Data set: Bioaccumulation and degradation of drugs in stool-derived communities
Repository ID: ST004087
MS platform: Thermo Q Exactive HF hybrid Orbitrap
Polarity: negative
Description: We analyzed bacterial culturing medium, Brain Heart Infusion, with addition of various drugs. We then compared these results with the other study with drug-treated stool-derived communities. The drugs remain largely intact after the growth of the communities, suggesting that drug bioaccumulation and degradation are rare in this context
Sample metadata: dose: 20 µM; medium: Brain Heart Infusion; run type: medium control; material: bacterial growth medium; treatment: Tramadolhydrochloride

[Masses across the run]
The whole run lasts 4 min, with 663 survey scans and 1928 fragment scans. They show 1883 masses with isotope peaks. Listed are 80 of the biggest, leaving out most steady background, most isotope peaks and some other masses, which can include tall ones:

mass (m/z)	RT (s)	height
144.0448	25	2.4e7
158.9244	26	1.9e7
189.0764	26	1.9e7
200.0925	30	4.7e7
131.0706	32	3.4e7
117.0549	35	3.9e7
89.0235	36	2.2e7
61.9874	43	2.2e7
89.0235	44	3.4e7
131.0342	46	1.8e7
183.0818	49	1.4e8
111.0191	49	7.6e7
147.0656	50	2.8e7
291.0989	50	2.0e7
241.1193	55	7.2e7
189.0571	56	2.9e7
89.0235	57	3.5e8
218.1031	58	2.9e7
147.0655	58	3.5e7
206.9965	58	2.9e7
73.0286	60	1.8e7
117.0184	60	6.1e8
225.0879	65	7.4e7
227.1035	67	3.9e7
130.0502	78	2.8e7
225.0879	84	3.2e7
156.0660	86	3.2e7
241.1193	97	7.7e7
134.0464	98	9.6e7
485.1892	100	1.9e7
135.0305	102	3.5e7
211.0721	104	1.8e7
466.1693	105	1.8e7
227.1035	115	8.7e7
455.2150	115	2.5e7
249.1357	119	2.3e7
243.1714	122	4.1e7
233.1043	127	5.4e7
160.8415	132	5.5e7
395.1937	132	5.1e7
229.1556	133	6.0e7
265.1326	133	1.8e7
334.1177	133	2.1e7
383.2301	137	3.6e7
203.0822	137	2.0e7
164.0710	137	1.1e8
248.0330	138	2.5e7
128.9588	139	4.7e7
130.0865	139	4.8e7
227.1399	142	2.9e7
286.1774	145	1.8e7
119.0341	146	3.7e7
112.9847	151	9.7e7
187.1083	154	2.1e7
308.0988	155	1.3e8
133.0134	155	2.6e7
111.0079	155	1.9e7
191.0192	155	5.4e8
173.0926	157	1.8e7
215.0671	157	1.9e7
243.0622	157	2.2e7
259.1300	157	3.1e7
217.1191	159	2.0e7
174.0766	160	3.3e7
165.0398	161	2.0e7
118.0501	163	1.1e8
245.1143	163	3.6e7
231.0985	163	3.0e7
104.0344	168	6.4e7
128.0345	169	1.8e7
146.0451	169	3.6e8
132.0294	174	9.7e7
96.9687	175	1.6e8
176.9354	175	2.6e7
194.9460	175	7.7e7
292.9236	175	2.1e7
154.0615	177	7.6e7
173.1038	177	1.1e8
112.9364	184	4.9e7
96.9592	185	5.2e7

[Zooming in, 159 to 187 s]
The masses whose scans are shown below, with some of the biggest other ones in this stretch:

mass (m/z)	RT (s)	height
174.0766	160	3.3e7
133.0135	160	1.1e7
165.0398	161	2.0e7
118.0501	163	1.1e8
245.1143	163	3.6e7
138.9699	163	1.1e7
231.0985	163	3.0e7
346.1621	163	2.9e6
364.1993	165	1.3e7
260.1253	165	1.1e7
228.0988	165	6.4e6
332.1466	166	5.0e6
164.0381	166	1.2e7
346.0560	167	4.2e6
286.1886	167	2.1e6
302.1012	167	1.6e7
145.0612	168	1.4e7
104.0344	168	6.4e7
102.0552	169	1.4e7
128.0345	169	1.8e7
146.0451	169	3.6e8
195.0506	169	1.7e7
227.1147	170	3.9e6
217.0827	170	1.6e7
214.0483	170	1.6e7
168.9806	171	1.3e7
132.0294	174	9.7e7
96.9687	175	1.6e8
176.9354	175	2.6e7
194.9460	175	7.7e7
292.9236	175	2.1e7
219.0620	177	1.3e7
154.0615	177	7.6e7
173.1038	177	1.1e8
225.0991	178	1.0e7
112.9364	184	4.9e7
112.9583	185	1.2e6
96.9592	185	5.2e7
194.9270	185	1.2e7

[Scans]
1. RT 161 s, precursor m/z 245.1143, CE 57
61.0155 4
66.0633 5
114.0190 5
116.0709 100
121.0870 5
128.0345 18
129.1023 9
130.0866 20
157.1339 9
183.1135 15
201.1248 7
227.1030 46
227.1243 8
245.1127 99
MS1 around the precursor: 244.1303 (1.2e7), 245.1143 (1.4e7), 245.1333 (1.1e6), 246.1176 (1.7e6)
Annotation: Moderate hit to Val-Glu, CC(C)C(N)C(=O)NC(CCC(=O)O)C(=O)O; C10H18N2O5 as [M-H]-. The formula is firmer than the structure. Class: Organic acids and derivatives > Carboxylic acids and derivatives.
Annotated peaks: 116.0709 = C5H10NO2-; 128.0345 = C5H6NO3-; 157.1339 = C8H17N2O- (C2O4 lost); 183.1135 = C9H15N2O2- (CH2O3 lost); 201.1248 = C9H17N2O3- (CO2 lost); 227.1030 = C10H15N2O4- (H2O lost); 245.1127 = precursor

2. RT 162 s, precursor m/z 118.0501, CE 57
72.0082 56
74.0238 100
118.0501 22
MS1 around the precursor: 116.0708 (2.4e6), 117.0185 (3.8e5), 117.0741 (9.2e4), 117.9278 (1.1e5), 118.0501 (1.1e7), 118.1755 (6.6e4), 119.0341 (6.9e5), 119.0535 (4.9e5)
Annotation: [M-H]- of C4H9NO3: threonine, CC(O)C(N)C(=O)O. Class: Carboxylic acids and derivatives.
Possible structures for C4H9NO3 [M-H]- (probability): threonine, CC(O)C(N)C(=O)O (0.93); not listed (0.07)
Annotated peaks: 72.0082 = C2H2NO2- (C2H6O lost); 74.0238 = C2H4NO2- glycinate; 118.0501 = precursor

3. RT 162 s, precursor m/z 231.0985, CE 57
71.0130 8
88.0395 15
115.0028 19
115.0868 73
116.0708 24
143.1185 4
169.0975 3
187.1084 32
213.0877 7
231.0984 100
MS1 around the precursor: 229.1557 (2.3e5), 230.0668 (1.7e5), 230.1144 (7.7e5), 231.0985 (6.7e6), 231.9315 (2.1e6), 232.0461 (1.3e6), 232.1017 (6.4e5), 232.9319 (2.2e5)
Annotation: Composition C9H15N2O5-; not identified further. Class: Carboxylic acids and derivatives.
Annotated peaks: 71.0130 = C3H3O2-; 88.0395 = C3H6NO2-; 115.0028 = C4H3O4-; 115.0868 = C5H11N2O-; 116.0708 = C5H10NO2-; 143.1185 = C7H15N2O- (C2O4 lost); 187.1084 = C8H15N2O3- (CO2 lost); 213.0877 = C9H13N2O4- (H2O lost); 231.0984 = precursor

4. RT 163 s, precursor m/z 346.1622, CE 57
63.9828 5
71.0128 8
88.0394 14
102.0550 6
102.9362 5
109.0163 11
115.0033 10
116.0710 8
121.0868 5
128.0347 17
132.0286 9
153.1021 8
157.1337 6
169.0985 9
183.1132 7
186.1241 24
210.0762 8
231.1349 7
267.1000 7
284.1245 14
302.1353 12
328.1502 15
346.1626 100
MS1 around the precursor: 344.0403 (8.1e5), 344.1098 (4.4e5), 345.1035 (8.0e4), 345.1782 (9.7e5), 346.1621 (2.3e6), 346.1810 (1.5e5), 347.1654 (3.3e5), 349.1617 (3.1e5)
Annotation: Ion C14H24N3O7-, likely [M-H]- of C14H25N3O7; structure open.
Annotated peaks: 71.0128 = C3H3O2-; 88.0394 = C3H6NO2-; 102.0550 = C4H8NO2-; 115.0033 = C4H3O4-; 116.0710 = C5H10NO2-; 121.0868 = C5H13O3-; 128.0347 = C5H6NO3-; 132.0286 = C4H6NO4-; 153.1021 = C8H13N2O-; 157.1337 = C8H17N2O-; 169.0985 = C8H13N2O2-; 183.1132 = C9H15N2O2-; 186.1241 = C8H16N3O2-; 210.0762 = C10H12NO4-; 231.1349 = C10H19N2O4-; 284.1245 = C12H18N3O5- (C2H6O2 lost); 302.1353 = C12H20N3O6- (C2H4O lost); 328.1502 = C14H22N3O6- (H2O lost); 346.1626 = precursor

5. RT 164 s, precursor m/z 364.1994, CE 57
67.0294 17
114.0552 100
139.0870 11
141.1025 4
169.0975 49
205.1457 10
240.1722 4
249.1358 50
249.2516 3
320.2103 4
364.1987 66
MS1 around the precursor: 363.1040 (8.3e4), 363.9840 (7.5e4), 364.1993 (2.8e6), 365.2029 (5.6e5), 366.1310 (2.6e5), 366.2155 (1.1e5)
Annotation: Composition C17H26N5O4-; not identified further.
Annotated peaks: 67.0294 = C3H3N2-; 114.0552 = C5H8NO2-; 139.0870 = C7H11N2O-; 169.0975 = C8H13N2O2-; 320.2103 = C16H26N5O2- (CO2 lost); 364.1987 = precursor

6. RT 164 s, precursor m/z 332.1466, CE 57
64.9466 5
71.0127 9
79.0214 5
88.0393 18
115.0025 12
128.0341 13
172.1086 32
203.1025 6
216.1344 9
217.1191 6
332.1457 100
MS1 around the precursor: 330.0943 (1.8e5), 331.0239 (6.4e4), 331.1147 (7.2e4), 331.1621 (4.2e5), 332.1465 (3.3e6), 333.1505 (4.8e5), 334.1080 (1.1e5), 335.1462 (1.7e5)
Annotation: Composition C13H22N3O7-; not identified further. Class: Polypeptides.
Annotated peaks: 71.0127 = C3H3O2-; 88.0393 = C3H6NO2-; 115.0025 = C4H3O4-; 128.0341 = C5H6NO3-; 172.1086 = C7H14N3O2-; 203.1025 = C8H15N2O4-; 216.1344 = C9H18N3O3-; 217.1191 = C9H17N2O4-; 332.1457 = precursor

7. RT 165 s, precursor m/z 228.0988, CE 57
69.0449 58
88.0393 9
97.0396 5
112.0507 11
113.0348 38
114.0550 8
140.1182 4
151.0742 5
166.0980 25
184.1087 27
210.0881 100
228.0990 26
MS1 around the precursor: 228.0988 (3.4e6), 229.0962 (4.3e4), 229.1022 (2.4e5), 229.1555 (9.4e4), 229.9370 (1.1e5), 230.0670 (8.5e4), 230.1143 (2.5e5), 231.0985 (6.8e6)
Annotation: Ion C9H14N3O4-, likely [M-H]- of C9H15N3O4; structure open. Class: Carboxylic acids and derivatives.
Annotated peaks: 69.0449 = C3H5N2-; 88.0393 = C3H6NO2-; 97.0396 = C4H5N2O-; 112.0507 = C4H6N3O-; 113.0348 = C4H5N2O2-; 114.0550 = C5H8NO2-; 140.1182 = C7H14N3- (C2O4 lost); 166.0980 = C8H12N3O- (CH2O3 lost); 184.1087 = C8H14N3O2- (CO2 lost); 210.0881 = C9H12N3O3- (H2O lost); 228.0990 = precursor

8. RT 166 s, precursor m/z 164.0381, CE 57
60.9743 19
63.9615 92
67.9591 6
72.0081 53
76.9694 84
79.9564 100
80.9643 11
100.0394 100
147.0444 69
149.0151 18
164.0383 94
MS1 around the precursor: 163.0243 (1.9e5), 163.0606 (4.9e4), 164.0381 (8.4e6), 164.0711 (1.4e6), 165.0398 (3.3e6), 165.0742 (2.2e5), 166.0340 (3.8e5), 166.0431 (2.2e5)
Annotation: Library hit: Methionine sulfoxide; C5H11NO3S; [M-H]-; NC(CCS(C)=O)C(=O)O. Stereochemistry is not determined. Belongs to Carboxylic acids and derivatives.
Annotated peaks: 60.9743 = CHOS-; 72.0081 = C2H2NO2- (C3H8OS lost); 76.9694 = CHO2S- (C4H9NO lost); 80.9643 = HO3S- (C5H9N lost); 100.0394 = C4H6NO2- (*CCC(N)C(=O)O); 164.0383 = precursor

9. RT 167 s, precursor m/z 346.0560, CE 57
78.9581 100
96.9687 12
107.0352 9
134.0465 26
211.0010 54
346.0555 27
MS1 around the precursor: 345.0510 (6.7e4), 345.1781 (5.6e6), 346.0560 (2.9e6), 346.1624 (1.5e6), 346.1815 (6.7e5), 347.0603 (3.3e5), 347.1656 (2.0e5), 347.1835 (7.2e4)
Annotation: C10H14N5O7P, seen as [M-H]-. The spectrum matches 3'-AMP, Nc1ncnc2c1ncn2C1OC(CO)C(OP(=O)(O)O)C1O (MSI level 2). Compound class: Nucleosides, nucleotides, and analogues / Ribonucleoside 3'-phosphates.
Annotated peaks: 78.9581 = O3P- metaphosphate; 96.9687 = H2O4P- dihydrogen phosphate; 346.0555 = precursor

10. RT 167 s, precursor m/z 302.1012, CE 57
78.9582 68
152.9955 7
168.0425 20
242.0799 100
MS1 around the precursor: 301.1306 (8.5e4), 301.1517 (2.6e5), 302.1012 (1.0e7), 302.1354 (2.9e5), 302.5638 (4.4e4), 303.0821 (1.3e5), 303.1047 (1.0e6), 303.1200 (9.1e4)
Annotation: Composition C9H21NO8P-; not identified further. Class: Organic phosphoric acids and derivatives.
Possible structures (probability): Glycero-3-phosphocholine, C[N+](C)(C)CCOP(=O)([O-])OCC(O)CO as [M+HCOO]- (0.28); CN(C)CCOP(=O)(O)OCC(O)CO as [M+CH3COO]- (0.09); beta-glycerylphosphocholine, C[N+](C)(C)CCOP(=O)([O-])OC(CO)CO as [M+HCOO]- (0.05); not listed (0.58)
Annotated peaks: 78.9582 = O3P-; 152.9955 = C3H6O5P-; 168.0425 = C4H11NO4P-; 242.0799 = C7H17NO6P- (C2H4O2 lost)

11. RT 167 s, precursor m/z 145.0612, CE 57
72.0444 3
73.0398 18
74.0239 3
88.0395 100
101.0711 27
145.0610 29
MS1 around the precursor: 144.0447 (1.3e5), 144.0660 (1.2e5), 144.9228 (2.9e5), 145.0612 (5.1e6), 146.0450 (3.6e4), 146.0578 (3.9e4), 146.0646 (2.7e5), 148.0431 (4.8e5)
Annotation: Composition C5H9N2O3-; not identified further. Class: Carboxylic acids and derivatives. Possibly formed in the source.
Annotated peaks: 73.0398 = C2H5N2O- (C3H4O2 lost); 88.0395 = C3H6NO2- (C2H3NO lost); 101.0711 = C4H9N2O- (CO2 lost); 145.0610 = precursor

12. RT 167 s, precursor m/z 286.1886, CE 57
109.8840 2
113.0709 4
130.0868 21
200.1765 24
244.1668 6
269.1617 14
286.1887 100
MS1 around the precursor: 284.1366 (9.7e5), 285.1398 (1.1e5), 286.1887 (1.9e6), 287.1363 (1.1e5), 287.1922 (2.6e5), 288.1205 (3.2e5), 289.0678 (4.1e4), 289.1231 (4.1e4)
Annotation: Ion C12H24N5O3-, likely [M-H]- of C12H25N5O3; structure open. Class: Carboxylic acids and derivatives.
Possible structures for C12H25N5O3 [M-H]- (probability): Arginylleucine, CC(C)CC(NC(=O)C(N)CCCNC(=N)N)C(=O)O (0.28); CCC(C)C(NC(=O)C(N)CCCN=C(N)N)C(=O)O (0.14); not listed (0.58)
Annotated peaks: 113.0709 = C5H9N2O-; 130.0868 = C6H12NO2-; 200.1765 = C10H22N3O- (C2H2N2O2 lost); 244.1668 = C11H22N3O3- (CH2N2 lost); 269.1617 = C12H21N4O3- (NH3 lost); 286.1887 = precursor

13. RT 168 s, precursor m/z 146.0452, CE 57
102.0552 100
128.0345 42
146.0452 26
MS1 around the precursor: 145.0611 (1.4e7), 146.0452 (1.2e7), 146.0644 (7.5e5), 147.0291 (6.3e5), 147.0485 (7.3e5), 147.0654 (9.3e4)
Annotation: Composition C5H8NO4-; not identified further. Class: Carboxylic acids and derivatives. Possibly formed in the source.
Annotated peaks: 102.0552 = C4H8NO2- (CO2 lost); 128.0345 = C5H6NO3- (H2O lost); 146.0452 = precursor

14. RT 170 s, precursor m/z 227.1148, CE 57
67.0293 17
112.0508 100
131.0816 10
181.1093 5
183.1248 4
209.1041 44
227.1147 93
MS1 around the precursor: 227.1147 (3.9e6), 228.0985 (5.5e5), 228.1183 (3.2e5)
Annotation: Ion formula probably C9H15N4O3-. Another ion of the same compound would help confirm this.
Annotated peaks: 67.0293 = C3H3N2-; 112.0508 = C4H6N3O-; 131.0816 = C5H11N2O2- (C4H4N2O lost); 181.1093 = C8H13N4O- (CH2O2 lost); 183.1248 = C8H15N4O- (CO2 lost); 209.1041 = C9H13N4O2- (H2O lost); 227.1147 = precursor

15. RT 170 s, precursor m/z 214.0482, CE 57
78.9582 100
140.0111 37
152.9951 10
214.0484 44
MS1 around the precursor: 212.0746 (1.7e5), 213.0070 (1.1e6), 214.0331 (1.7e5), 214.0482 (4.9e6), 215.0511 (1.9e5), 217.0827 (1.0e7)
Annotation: Composition C5H13NO6P-; not identified further. Class: Glycerophospholipids.
Annotated peaks: 78.9582 = O3P-; 140.0111 = C2H7NO4P- (C3H6O2 lost); 152.9951 = C3H6O5P- (C2H7NO lost); 214.0484 = precursor

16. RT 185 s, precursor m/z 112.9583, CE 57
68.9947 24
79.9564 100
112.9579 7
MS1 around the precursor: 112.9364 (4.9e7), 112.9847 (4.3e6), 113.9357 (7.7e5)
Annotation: Likely inorganic or metal-containing ion. The spectrum may be mixed.

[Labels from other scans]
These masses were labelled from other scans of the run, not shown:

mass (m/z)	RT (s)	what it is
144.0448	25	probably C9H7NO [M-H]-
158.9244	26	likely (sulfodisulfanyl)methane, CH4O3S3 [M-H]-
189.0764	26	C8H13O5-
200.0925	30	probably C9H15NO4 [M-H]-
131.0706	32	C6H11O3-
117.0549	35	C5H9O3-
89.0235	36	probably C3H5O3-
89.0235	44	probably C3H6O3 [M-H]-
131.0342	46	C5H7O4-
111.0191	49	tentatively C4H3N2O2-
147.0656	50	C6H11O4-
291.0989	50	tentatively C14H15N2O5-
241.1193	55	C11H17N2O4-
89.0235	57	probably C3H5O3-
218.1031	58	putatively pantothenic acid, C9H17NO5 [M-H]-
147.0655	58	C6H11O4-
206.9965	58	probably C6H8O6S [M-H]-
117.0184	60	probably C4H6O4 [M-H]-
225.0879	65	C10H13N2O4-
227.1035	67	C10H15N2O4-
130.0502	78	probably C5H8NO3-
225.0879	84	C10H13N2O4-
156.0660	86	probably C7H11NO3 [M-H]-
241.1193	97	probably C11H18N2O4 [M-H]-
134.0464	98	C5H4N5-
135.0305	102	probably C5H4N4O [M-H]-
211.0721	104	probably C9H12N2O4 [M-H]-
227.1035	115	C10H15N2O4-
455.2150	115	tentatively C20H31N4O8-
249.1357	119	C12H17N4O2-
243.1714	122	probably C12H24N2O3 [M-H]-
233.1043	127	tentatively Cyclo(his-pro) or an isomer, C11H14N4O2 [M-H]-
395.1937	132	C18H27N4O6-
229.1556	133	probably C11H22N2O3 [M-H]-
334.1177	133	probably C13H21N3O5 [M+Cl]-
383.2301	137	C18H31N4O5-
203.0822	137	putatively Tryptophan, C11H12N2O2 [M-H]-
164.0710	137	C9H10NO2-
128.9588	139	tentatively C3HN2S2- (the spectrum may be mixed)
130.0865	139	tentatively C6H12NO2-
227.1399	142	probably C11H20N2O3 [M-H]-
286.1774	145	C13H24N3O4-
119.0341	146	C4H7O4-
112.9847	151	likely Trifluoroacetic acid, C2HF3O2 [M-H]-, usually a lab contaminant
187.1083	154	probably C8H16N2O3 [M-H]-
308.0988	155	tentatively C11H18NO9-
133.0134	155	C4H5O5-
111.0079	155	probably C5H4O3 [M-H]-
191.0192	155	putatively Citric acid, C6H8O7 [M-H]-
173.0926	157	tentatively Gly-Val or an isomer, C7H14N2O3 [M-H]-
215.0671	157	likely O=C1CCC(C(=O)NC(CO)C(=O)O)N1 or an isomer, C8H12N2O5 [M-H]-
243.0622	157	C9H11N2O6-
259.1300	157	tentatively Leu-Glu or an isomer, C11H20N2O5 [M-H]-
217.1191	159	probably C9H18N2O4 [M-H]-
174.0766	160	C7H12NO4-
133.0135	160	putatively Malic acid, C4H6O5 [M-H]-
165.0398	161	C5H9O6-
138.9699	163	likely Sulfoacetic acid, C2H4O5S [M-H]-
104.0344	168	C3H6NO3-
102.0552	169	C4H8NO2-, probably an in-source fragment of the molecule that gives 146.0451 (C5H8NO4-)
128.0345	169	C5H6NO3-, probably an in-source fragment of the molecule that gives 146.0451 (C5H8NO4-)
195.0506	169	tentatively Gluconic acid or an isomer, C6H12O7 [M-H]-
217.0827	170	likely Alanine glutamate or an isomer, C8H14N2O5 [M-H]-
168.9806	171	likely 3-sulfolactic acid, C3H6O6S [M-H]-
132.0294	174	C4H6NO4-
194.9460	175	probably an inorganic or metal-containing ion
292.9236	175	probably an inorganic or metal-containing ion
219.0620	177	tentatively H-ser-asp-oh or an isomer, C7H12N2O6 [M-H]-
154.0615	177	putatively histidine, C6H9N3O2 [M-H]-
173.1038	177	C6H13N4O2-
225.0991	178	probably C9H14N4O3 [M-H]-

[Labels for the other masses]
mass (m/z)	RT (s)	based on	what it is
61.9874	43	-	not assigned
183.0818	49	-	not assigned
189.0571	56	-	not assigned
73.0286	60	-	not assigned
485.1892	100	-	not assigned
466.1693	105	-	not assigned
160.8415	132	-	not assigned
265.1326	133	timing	probably [M+Cl]- of the molecule that gives 229.1556 (C11H22N2O3)
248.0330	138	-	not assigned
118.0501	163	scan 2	threonine, C4H9NO3 [M-H]-
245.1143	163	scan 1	tentatively Val-Glu or an isomer, C10H18N2O5 [M-H]-
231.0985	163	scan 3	C9H15N2O5-
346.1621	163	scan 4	probably C14H25N3O7 [M-H]-
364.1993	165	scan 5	C17H26N5O4-
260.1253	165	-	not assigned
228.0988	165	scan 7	probably C9H15N3O4 [M-H]-
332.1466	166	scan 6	C13H22N3O7-
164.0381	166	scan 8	putatively Methionine sulfoxide, C5H11NO3S [M-H]-
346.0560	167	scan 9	putatively 3'-AMP, C10H14N5O7P [M-H]-
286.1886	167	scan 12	probably C12H25N5O3 [M-H]-
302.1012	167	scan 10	C9H21NO8P-
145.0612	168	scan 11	C5H9N2O3-
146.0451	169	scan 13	C5H8NO4-
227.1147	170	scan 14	tentatively C9H15N4O3-
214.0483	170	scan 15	C5H13NO6P-
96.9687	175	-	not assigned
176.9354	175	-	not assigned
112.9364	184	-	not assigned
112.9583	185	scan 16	probably an inorganic or metal-containing ion
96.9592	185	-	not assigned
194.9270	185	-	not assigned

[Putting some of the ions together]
- At 133 s, 2 masses probably come from one molecule, C11H22N2O3: 229.1556 [M-H]- and 265.1326 [M+Cl]-.